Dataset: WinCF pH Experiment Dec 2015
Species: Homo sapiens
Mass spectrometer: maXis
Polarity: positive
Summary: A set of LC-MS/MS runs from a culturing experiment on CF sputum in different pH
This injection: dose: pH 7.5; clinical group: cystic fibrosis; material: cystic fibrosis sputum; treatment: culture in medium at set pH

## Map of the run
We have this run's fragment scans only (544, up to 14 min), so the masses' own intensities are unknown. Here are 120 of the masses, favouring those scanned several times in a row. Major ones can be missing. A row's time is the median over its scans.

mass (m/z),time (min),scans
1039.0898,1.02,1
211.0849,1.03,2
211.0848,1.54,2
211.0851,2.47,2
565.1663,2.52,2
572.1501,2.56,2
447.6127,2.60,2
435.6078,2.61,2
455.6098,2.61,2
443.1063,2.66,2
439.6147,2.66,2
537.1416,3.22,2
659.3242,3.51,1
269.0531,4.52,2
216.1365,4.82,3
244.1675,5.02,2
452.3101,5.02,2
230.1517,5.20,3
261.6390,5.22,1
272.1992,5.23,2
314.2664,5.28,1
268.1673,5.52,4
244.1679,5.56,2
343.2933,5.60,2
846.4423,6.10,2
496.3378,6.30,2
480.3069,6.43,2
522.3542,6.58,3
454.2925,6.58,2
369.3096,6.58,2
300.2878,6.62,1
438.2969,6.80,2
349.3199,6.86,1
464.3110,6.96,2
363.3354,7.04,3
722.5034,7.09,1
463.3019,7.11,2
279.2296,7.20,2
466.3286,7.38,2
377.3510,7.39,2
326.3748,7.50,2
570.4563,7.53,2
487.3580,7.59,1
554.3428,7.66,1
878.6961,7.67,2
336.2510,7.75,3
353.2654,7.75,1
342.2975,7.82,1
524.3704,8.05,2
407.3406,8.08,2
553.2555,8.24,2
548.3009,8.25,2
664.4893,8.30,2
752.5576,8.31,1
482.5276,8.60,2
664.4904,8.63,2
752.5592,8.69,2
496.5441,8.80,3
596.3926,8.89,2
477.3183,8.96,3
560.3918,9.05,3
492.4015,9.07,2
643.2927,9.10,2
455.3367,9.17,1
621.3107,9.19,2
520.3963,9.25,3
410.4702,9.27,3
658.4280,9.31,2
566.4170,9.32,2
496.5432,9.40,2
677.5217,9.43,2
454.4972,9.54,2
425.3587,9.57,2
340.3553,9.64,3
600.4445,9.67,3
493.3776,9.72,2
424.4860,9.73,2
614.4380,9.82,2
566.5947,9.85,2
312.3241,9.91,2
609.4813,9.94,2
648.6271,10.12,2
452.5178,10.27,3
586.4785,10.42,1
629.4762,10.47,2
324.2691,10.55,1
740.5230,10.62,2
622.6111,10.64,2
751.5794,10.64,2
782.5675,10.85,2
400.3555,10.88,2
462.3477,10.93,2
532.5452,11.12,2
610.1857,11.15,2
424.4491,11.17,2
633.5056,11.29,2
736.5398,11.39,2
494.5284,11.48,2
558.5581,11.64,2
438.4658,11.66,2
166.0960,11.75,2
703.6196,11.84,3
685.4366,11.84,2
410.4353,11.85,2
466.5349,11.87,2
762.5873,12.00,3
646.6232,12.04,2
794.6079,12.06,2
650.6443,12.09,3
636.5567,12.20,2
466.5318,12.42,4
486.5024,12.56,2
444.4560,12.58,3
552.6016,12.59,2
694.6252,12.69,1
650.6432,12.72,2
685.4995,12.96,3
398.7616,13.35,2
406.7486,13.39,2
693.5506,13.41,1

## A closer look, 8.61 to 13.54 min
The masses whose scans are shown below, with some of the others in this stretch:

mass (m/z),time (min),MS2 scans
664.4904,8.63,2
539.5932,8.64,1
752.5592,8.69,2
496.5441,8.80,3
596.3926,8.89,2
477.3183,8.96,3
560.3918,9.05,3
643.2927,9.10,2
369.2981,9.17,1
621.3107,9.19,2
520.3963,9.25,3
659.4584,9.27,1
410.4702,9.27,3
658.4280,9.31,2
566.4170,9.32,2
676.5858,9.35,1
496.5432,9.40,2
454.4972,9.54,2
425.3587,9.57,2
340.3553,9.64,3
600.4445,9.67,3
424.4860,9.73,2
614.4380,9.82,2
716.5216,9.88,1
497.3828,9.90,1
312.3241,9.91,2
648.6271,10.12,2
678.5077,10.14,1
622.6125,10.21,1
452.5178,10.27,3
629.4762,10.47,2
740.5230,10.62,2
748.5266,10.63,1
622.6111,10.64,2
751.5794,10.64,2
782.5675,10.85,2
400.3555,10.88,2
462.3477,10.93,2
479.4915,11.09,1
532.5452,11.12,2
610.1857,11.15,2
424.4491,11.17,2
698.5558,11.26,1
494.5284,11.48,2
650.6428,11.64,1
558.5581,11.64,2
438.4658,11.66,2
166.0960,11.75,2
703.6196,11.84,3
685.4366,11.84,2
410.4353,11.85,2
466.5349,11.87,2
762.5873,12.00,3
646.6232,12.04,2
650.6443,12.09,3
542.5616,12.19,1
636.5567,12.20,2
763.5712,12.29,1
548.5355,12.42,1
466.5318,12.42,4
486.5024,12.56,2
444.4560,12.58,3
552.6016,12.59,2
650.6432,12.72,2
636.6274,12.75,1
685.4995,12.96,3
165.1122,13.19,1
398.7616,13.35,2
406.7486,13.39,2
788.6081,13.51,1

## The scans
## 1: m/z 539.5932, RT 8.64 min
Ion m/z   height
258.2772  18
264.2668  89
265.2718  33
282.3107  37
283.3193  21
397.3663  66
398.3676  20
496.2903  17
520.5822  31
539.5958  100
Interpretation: Tentative composition C36H76NO+. The selected precursor is its M+1 isotope peak.

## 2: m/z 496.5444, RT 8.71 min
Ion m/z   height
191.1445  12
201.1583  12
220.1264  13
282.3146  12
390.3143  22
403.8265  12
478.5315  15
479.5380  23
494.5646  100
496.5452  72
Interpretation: No annotation.

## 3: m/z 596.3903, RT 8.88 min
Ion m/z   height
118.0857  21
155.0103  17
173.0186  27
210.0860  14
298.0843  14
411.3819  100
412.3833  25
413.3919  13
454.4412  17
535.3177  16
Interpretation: Peaks explained: 411.3819 C26H51O3+, 155.0103 C3H8O5P+, 118.0857 C5H12NO2+. Probably LPS 23:0, C29H58NO9P, as [M+H]+.

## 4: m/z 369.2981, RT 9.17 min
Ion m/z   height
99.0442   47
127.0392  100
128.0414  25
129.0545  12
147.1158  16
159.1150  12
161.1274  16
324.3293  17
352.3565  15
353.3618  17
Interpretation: Fragment formulas: 147.1158 C11H15+, 127.0392 C6H7O3+, 99.0442 C5H7O2+. Ion formula C22H41O4+; adduct and structure open.

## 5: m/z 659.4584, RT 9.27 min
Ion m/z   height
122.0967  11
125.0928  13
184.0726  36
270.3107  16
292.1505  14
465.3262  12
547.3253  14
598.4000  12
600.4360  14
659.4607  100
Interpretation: Small ions: 122.0967 C8H12N+.

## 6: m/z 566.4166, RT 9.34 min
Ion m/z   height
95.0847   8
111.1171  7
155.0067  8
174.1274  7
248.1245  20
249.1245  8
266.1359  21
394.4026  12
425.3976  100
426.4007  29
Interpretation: Peaks explained: 425.3976 C27H53O3+, 266.1359 C14H20NO4+. [M+H]+ of LPE 24:0, C29H60NO7P (rule-based lipid annotation).

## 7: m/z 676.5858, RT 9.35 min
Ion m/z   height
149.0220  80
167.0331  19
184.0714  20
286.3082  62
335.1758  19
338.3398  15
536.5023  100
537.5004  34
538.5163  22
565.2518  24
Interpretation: Peaks explained: 536.5023 C34H66NO3+, 286.3082 C18H40NO+, 149.0220 C8H5O3+. Tentative composition C42H78NO5+.

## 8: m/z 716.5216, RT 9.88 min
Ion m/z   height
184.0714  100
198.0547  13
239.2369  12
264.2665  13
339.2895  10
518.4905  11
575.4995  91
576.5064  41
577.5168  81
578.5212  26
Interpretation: Fragment formulas: 577.5168 C37H69O4+, 575.4995 C37H67O4+, 184.0714 C5H15NO4P+. Ion formula C39H75NO8P+; adduct and structure open.

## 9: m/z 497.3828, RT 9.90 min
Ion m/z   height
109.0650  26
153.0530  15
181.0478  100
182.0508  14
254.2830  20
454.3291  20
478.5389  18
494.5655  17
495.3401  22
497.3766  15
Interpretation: Fragment formulas: 181.0478 C9H9O4+, 153.0530 C8H9O3+, 109.0650 C7H9O+. Tentative composition C29H53O6+.

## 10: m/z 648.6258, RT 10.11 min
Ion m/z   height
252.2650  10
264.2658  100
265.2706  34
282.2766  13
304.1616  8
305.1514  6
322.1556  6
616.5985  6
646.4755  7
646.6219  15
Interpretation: Fragment formulas: 282.2766 C18H36NO+, 264.2658 C18H34N+. Cer 18:1;O2/24:1, C42H81NO3, [M+H]+; ceramide by its class-specific fragments.

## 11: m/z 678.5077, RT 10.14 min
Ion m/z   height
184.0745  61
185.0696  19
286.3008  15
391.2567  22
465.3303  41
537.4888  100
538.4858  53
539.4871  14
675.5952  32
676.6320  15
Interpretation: Losses from the precursor: C2H8NO4P to 537.4888.

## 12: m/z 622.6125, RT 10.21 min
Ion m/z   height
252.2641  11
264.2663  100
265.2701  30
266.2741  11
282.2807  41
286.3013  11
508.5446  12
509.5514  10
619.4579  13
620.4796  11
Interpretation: Assigned product ions: 508.5446 C34H70NO+, 264.2663 C18H34N+. Fragments are those of a ceramide. Mass fits Cer 18:1;O2/22:0, C40H79NO3, as [M+H]+.

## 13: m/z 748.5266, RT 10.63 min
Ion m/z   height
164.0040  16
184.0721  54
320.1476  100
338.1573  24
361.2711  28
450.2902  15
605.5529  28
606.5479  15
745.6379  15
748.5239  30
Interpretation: Assigned ions: 361.2711 C23H37O3+, 184.0721 C5H15NO4P+. The ion is best explained as C43H75NO7P+.

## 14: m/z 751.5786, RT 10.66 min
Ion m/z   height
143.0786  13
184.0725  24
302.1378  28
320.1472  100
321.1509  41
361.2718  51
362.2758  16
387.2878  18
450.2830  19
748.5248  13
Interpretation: Tentative formulas, best first: C43H79N2O8+, score 0.12.

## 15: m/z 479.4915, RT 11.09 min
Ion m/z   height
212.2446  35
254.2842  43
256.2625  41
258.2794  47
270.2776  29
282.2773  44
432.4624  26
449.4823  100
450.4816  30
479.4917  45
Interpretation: Tentative formulas, best first: C31H63N2O+, score 0.40. Losses from the precursor: CH2O to 449.4823.

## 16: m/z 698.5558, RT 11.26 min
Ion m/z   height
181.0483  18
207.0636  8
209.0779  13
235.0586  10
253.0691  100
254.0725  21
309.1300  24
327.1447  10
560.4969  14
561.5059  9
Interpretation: Assigned ions: 309.1300 C16H21O6+, 253.0691 C12H13O6+, 235.0586 C12H11O5+, 181.0483 C9H9O4+. Tentative composition C40H76NO8+.

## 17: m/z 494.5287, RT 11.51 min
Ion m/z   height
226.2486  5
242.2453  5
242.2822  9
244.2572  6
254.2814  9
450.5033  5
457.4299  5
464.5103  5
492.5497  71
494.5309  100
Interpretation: No annotation.

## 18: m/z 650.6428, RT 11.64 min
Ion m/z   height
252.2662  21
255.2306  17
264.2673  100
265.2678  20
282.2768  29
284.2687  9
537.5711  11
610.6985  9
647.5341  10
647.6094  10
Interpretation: Assigned product ions: 282.2768 C18H36NO+, 264.2673 C18H34N+, 255.2306 C16H31O2+, 252.2662 C17H34N+. Cer 18:1;O2/24:0, C42H83NO3, [M+H]+; ceramide by its class-specific fragments. Double-bond positions are not determined.

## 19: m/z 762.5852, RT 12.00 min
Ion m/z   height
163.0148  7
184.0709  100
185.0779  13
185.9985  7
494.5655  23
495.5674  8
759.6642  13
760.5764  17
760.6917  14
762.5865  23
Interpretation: Tentative composition C42H83NO8P+. The selected precursor is its M+2 isotope peak.

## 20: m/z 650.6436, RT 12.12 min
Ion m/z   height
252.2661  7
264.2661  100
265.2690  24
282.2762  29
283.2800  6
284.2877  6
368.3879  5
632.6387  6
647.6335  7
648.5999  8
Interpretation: Peaks explained: 368.3879 C24H50NO+, 282.2762 C18H36NO+, 264.2661 C18H34N+, 252.2661 C17H34N+. ceramide; Cer 18:1;O2/24:0; C42H83NO3; [M+H]+.

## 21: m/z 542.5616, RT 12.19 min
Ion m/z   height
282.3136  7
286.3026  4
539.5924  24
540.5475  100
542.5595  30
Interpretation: Tentative formulas, best first: C38H72N+, score 0.15.

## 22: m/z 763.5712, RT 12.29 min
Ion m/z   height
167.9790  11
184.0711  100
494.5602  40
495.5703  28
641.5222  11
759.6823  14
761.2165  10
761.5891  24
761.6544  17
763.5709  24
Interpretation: Tentative composition C44H80N2O6P+. Much of the strong signal is not assigned to this ion.

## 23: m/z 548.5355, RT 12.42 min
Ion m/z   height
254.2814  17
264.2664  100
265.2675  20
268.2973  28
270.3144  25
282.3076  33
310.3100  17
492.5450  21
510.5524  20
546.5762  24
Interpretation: Peaks explained: 270.3144 C18H40N+, 268.2973 C18H38N+, 264.2664 C18H34N+. [M+H-H2O]+ of Cer 18:1;O2/18:0, C36H71NO3 (rule-based lipid annotation).

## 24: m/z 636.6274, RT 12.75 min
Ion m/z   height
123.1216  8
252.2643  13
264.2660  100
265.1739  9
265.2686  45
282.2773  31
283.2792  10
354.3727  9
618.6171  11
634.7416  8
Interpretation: Level 3: Cer 18:1;O2/23:0 | C41H81NO3 | [M+H]+.

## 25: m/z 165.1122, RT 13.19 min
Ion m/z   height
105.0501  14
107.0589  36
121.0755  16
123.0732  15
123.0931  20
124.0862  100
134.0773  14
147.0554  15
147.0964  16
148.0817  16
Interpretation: Fragment formulas: 124.0862 C6H10N3+, 107.0589 C6H7N2+. Ion formula C8H13N4+; adduct and structure open.

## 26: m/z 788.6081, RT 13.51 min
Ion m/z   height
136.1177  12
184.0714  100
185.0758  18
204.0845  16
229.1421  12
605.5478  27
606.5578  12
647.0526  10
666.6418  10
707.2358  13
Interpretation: Fragments are those of a phosphatidylcholine. Mass fits PC 36:1, C44H86NO8P, as [M+H]+.

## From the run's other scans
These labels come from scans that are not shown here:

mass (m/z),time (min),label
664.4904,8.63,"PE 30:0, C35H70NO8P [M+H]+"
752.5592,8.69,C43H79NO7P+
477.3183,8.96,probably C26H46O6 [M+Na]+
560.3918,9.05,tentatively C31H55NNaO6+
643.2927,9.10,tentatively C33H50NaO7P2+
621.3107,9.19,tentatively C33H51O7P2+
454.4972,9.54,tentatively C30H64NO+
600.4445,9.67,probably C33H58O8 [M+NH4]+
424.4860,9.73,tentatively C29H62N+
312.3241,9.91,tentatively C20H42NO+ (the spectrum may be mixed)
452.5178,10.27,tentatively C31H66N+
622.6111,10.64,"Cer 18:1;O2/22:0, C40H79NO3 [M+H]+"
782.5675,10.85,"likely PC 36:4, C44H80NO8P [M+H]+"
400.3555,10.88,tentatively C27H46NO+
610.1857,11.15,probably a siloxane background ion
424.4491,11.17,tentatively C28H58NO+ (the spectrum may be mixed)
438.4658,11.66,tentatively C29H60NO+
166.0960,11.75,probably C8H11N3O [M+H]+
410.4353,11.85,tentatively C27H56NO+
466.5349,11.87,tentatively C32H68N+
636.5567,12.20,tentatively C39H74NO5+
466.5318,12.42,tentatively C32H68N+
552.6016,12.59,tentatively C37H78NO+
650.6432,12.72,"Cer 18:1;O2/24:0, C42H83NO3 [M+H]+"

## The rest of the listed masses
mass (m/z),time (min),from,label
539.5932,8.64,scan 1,perhaps an isotope peak of C36H76NO+
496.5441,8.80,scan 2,unknown
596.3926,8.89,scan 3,"likely LPS 23:0, C29H58NO9P [M+H]+"
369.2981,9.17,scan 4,C22H41O4+
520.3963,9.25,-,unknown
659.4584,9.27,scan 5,unknown
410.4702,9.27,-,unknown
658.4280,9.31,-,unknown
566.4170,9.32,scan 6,"LPE 24:0, C29H60NO7P [M+H]+"
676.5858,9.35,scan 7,tentatively C42H78NO5+
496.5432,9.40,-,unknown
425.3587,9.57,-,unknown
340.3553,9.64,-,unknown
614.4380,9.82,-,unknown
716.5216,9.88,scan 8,C39H75NO8P+
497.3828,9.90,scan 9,tentatively C29H53O6+
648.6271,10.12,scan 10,"Cer 18:1;O2/24:1, C42H81NO3 [M+H]+"
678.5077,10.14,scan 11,unknown
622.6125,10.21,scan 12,"Cer 18:1;O2/22:0, C40H79NO3 [M+H]+"
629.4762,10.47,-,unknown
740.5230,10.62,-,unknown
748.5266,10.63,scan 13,C43H75NO7P+
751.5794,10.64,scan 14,unknown
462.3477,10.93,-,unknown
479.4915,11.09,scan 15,unknown
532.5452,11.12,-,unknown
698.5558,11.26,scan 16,tentatively C40H76NO8+
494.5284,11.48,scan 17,unknown
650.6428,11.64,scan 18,"Cer 18:1;O2/24:0, C42H83NO3 [M+H]+"
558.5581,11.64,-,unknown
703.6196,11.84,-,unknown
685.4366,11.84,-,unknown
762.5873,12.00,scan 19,perhaps an isotope peak of C42H83NO8P+
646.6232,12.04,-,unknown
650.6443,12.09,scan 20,"Cer 18:1;O2/24:0, C42H83NO3 [M+H]+"
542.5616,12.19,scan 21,unknown
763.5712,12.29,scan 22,tentatively C44H80N2O6P+ (the spectrum may be mixed)
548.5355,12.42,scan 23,"Cer 18:1;O2/18:0, C36H71NO3 [M+H-H2O]+"
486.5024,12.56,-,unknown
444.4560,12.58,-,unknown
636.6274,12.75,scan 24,"Cer 18:1;O2/23:0, C41H81NO3 [M+H]+"
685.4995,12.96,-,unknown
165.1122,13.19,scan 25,C8H13N4+
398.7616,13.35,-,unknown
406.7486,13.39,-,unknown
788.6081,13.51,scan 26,"PC 36:1, C44H86NO8P [M+H]+"